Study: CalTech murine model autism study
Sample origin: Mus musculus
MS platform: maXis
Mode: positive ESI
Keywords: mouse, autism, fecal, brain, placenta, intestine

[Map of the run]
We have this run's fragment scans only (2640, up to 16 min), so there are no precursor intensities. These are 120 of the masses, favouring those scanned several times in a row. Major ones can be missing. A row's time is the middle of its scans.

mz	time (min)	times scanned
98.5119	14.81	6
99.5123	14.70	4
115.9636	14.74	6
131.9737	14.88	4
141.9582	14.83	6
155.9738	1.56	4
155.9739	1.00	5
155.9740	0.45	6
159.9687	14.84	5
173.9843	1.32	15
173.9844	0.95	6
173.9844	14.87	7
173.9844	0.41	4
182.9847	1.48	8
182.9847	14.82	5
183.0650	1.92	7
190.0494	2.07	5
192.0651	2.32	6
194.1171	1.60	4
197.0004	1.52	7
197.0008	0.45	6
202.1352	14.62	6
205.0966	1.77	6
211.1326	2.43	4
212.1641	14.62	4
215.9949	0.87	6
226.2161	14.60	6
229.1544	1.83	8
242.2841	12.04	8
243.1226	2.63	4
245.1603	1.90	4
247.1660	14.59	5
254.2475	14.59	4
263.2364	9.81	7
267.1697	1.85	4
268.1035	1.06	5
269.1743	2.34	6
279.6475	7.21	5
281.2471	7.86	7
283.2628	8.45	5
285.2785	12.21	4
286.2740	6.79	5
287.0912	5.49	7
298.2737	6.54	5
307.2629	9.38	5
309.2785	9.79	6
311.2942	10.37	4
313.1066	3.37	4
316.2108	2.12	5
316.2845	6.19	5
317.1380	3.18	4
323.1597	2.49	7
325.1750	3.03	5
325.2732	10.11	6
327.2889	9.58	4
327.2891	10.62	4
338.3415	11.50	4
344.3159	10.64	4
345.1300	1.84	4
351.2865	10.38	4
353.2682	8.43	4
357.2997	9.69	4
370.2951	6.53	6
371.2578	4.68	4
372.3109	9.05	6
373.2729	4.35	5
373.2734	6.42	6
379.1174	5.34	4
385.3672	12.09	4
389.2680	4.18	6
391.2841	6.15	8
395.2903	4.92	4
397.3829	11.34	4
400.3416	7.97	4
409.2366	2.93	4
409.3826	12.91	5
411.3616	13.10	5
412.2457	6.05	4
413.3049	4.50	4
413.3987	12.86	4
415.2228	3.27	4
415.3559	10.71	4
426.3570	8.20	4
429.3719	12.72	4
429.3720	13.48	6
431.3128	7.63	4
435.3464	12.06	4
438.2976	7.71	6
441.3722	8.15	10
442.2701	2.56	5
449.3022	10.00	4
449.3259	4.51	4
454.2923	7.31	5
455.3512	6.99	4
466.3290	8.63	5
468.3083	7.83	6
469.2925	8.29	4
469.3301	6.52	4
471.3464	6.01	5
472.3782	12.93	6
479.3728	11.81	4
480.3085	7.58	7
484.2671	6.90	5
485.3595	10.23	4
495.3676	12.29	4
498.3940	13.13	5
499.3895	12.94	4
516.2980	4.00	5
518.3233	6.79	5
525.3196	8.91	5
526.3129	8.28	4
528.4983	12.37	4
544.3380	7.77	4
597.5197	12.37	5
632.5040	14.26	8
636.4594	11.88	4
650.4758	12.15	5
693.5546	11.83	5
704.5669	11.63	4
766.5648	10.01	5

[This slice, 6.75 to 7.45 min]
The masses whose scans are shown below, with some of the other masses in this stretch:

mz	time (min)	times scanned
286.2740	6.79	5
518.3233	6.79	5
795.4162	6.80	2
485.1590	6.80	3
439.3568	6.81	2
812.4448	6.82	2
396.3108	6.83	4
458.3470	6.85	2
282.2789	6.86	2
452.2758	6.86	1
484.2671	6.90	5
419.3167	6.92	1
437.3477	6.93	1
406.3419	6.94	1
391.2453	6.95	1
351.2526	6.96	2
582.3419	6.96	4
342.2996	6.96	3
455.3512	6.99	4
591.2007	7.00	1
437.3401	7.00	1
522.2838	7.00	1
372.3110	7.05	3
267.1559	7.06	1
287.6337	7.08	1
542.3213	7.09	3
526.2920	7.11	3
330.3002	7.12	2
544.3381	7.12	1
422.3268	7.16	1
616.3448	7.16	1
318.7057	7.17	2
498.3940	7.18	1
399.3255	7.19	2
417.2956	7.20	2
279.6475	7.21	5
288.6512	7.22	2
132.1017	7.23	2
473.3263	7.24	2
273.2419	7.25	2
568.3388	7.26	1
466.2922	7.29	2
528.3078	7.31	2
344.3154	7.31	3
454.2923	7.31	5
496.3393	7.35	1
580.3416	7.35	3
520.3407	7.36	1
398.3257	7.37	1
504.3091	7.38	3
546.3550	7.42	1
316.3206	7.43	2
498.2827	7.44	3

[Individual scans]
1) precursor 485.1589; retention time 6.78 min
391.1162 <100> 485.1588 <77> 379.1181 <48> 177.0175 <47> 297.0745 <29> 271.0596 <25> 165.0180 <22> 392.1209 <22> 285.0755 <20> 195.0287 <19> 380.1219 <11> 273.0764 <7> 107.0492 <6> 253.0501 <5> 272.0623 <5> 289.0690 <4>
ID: C29H25O7+; most likely C29H24O7 as [M+H]+. No structure assigned. Confidence 0.99. Class: Diarylheptanoids.

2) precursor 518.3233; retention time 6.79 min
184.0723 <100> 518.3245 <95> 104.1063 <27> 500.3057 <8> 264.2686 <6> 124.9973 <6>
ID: Level 3: LPC 18:3 | C26H48NO7P | [M+H]+.

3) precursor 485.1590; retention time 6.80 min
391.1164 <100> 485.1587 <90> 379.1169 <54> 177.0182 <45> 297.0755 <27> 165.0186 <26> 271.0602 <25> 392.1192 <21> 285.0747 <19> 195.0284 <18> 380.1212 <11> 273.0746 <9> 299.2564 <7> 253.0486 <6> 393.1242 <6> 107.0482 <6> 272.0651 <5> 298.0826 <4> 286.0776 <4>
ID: C29H25O7+; most likely C29H24O7 as [M+H]+. No structure assigned. Confidence 0.99. Class: Diarylheptanoids.

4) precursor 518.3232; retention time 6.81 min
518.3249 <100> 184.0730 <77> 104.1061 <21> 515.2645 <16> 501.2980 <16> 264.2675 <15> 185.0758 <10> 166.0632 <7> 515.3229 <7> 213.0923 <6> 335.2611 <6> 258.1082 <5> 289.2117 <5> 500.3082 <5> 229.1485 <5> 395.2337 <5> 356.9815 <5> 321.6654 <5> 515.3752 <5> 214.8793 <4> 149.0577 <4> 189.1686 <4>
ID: [M+H]+ of LPC 18:3, C26H48NO7P (rule-based lipid annotation). Double-bond position and branching are not determined.

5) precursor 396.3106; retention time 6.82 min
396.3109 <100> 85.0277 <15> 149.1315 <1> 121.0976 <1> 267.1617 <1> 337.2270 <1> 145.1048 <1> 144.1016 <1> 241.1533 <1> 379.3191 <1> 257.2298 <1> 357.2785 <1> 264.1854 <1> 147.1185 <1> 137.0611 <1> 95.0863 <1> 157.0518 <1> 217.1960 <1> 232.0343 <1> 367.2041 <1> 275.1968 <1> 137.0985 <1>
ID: The ion is C23H42NO4+. Confidence 0.92. Class: Fatty Acyls.

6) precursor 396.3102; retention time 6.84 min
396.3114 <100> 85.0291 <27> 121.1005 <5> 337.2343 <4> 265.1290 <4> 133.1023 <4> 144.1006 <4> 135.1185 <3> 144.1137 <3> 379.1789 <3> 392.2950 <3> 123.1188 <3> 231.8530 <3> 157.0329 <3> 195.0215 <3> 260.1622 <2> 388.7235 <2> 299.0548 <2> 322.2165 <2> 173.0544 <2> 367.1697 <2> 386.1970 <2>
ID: acylcarnitine; CAR 16:2; C23H41NO4; [M+H]+.

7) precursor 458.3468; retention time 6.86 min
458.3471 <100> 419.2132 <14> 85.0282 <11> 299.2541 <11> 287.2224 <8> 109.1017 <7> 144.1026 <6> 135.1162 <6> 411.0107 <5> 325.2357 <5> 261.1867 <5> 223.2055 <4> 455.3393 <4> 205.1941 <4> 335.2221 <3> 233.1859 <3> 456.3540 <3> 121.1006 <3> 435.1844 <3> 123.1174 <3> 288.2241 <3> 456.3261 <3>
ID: [M+H]+ of CAR 18:1;O2, C25H47NO6 (rule-based lipid annotation). Only the carbons, unsaturation and extra oxygens of the chain are known.

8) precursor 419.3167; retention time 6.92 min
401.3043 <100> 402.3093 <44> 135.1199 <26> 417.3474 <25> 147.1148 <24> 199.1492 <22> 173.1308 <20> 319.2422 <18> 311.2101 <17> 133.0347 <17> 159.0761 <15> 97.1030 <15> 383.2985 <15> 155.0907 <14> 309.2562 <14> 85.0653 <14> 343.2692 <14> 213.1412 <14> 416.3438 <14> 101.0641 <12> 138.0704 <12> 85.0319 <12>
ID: Neutral losses: H2O to 401.3043. Low-mass fragments fit 159.0761 C6H11N2O3+. Formula: undetermined. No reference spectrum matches.

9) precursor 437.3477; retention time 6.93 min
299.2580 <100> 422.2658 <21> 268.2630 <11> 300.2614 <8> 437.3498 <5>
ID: Likely the lipid FA 18:2 amide of arginine (C24H44N4O3, [M+H]+). Confidence 0.87.

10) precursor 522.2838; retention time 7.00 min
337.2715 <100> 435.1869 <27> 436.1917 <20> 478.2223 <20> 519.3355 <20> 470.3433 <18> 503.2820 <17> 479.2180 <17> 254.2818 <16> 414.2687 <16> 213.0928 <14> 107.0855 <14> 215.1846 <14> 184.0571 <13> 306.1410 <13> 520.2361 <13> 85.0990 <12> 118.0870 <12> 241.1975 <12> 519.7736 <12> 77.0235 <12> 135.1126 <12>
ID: Low-mass fragments fit 135.1126 C5H15N2O2+, 107.0855 C8H11+, 77.0235 C2H5O3+. Formula: undetermined. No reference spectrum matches.

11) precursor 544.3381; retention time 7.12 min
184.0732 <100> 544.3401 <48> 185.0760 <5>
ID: C28H51NO7P+; most likely C28H50NO7P as [M+H]+. No structure assigned. Confidence 0.95. Class: Glycerophospholipids.

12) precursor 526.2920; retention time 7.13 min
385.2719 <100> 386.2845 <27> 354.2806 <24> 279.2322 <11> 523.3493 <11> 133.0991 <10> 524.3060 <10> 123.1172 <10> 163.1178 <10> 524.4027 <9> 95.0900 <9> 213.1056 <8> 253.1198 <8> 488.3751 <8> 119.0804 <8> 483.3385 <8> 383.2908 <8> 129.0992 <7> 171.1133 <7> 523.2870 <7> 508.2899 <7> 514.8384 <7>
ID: lysophosphatidylethanolamine; LPE 22:6; C27H44NO7P; [M+H]+.

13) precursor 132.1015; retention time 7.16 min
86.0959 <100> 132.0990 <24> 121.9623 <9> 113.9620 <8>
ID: C6H14NO2+; most likely C6H13NO2 as [M+H]+. No structure assigned. Confidence 0.97.
Ranked candidates for C6H13NO2 [M+H]+: Leucine, CC(C)CC(N)C(=O)O (0.28); Isoleucine, CCC(C)C(N)C(=O)O (0.07); other (0.65)

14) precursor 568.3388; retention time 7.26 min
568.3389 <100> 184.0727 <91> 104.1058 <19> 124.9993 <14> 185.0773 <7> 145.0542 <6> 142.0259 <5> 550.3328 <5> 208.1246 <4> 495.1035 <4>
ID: Level 3: LPC 22:6 | C30H50NO7P | [M+H]+. The chain is known only by its carbons and double bonds.

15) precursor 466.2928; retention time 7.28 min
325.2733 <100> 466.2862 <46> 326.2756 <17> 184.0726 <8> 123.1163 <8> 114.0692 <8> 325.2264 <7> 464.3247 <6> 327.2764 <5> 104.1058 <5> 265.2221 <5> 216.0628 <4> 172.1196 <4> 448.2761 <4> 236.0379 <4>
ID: The ion is C22H45NO7P+. Confidence 0.99. Class: Glycerophospholipids.

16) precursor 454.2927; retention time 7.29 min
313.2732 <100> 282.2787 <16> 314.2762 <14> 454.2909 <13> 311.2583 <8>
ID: Fragments are those of a lysophosphatidylethanolamine. Mass fits LPE 16:0, C21H44NO7P, as [M+H]+. Branching and the place of the chain on the backbone are not determined.

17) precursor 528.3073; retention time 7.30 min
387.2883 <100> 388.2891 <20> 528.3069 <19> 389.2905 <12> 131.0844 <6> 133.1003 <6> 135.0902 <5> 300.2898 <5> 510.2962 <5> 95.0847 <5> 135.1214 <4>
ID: LPE 22:5, C27H46NO7P, [M+H]+; lysophosphatidylethanolamine by its class-specific fragments.

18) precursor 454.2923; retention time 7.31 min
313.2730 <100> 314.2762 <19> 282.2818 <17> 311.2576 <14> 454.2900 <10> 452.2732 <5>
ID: Fragments are those of a lysophosphatidylethanolamine. Mass fits LPE 16:0, C21H44NO7P, as [M+H]+. The spectrum gives chain length, not branching or attachment site.

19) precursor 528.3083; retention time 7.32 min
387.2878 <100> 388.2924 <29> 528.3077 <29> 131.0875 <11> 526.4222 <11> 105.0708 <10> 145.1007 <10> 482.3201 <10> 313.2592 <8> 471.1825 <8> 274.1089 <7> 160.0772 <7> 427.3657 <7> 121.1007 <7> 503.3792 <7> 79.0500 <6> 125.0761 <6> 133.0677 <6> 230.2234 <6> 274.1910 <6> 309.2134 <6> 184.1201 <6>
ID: [M+H]+ of LPE 22:5, C27H46NO7P (rule-based lipid annotation). Double-bond position and branching are not determined.

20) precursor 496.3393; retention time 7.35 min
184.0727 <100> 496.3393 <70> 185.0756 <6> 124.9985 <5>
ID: The ion is C24H51NO7P+. Confidence 0.99. Class: Glycerophospholipids.

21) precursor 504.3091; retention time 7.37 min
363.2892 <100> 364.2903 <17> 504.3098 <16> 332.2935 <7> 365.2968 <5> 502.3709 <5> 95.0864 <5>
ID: Lipid: LPE 20:3 (C25H46NO7P, [M+H]+).

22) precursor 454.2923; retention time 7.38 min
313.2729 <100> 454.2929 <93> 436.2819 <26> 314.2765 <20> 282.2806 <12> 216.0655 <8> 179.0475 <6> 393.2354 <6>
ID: [M+H]+ of LPE 16:0, C21H44NO7P (rule-based lipid annotation).

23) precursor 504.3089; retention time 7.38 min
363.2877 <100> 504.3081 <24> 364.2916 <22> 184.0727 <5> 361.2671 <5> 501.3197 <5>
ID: The ion is C25H47NO7P+. Confidence 0.97. Class: Glycerophospholipids. This scan alone may not settle the call.

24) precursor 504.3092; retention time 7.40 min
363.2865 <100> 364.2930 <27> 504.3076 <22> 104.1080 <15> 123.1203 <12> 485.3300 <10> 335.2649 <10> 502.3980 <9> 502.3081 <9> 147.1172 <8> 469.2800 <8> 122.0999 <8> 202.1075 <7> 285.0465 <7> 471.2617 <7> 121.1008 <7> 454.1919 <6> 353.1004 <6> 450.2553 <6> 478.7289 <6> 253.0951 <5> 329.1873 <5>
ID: Fragments are those of a lysophosphatidylethanolamine. Mass fits LPE 20:3, C25H46NO7P, as [M+H]+. The chain is known only by its carbons and double bonds.

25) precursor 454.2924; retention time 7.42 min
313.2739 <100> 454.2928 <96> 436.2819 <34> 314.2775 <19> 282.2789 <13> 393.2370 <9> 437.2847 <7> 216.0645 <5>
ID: Level 3: LPE 16:0 | C21H44NO7P | [M+H]+. Branching and the place of the chain on the backbone are not determined.

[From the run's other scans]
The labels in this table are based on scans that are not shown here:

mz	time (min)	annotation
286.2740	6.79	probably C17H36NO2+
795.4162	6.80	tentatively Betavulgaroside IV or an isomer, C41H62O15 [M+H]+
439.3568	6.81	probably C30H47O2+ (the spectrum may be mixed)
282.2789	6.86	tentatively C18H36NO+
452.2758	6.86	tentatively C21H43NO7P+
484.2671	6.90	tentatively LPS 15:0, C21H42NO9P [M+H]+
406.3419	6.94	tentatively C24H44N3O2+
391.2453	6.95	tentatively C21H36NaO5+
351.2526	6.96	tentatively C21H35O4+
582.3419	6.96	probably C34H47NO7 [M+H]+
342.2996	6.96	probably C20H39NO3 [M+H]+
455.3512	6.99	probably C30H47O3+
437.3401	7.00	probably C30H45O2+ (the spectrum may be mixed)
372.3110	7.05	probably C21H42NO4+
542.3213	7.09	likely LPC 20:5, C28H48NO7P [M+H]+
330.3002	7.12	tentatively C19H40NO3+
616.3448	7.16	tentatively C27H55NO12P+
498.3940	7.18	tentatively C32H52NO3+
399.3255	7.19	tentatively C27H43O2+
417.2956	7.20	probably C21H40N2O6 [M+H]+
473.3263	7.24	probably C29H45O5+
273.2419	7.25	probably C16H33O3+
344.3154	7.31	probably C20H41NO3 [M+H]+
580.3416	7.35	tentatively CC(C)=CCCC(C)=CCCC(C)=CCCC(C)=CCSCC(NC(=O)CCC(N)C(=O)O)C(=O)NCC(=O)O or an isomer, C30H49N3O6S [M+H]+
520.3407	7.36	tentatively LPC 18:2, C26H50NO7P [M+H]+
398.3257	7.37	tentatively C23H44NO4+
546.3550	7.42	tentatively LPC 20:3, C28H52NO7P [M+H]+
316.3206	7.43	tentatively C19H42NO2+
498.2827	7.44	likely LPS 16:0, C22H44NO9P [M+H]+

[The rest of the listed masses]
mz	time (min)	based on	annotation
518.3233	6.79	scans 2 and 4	LPC 18:3, C26H48NO7P [M+H]+
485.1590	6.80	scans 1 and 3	probably C29H24O7 [M+H]+
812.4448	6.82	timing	probably [M+NH4]+ of the molecule that gives 795.4162 (tentatively Betavulgaroside IV or an isomer)
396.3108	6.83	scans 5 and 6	CAR 16:2, C23H41NO4 [M+H]+
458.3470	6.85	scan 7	CAR 18:1;O2, C25H47NO6 [M+H]+
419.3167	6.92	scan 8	no label
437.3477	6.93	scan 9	likely FA 18:2 amide of arginine, C24H44N4O3 [M+H]+
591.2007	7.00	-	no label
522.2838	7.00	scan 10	no label
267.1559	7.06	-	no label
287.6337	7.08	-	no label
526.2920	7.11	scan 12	LPE 22:6, C27H44NO7P [M+H]+
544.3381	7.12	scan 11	probably C28H50NO7P [M+H]+
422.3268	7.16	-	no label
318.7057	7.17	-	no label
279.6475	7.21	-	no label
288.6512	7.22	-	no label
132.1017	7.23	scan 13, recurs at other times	probably C6H13NO2 [M+H]+ (perhaps background, or a peak's tail)
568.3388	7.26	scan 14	LPC 22:6, C30H50NO7P [M+H]+
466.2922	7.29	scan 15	C22H45NO7P+
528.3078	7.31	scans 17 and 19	LPE 22:5, C27H46NO7P [M+H]+
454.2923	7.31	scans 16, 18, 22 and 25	LPE 16:0, C21H44NO7P [M+H]+
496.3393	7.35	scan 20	C24H51NO7P+
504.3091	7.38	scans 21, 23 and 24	LPE 20:3, C25H46NO7P [M+H]+

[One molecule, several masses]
- At 6.80 min, 2 masses probably come from one molecule, tentatively Betavulgaroside IV or an isomer (C41H62O15): 795.4162 [M+H]+ and 812.4448 [M+NH4]+.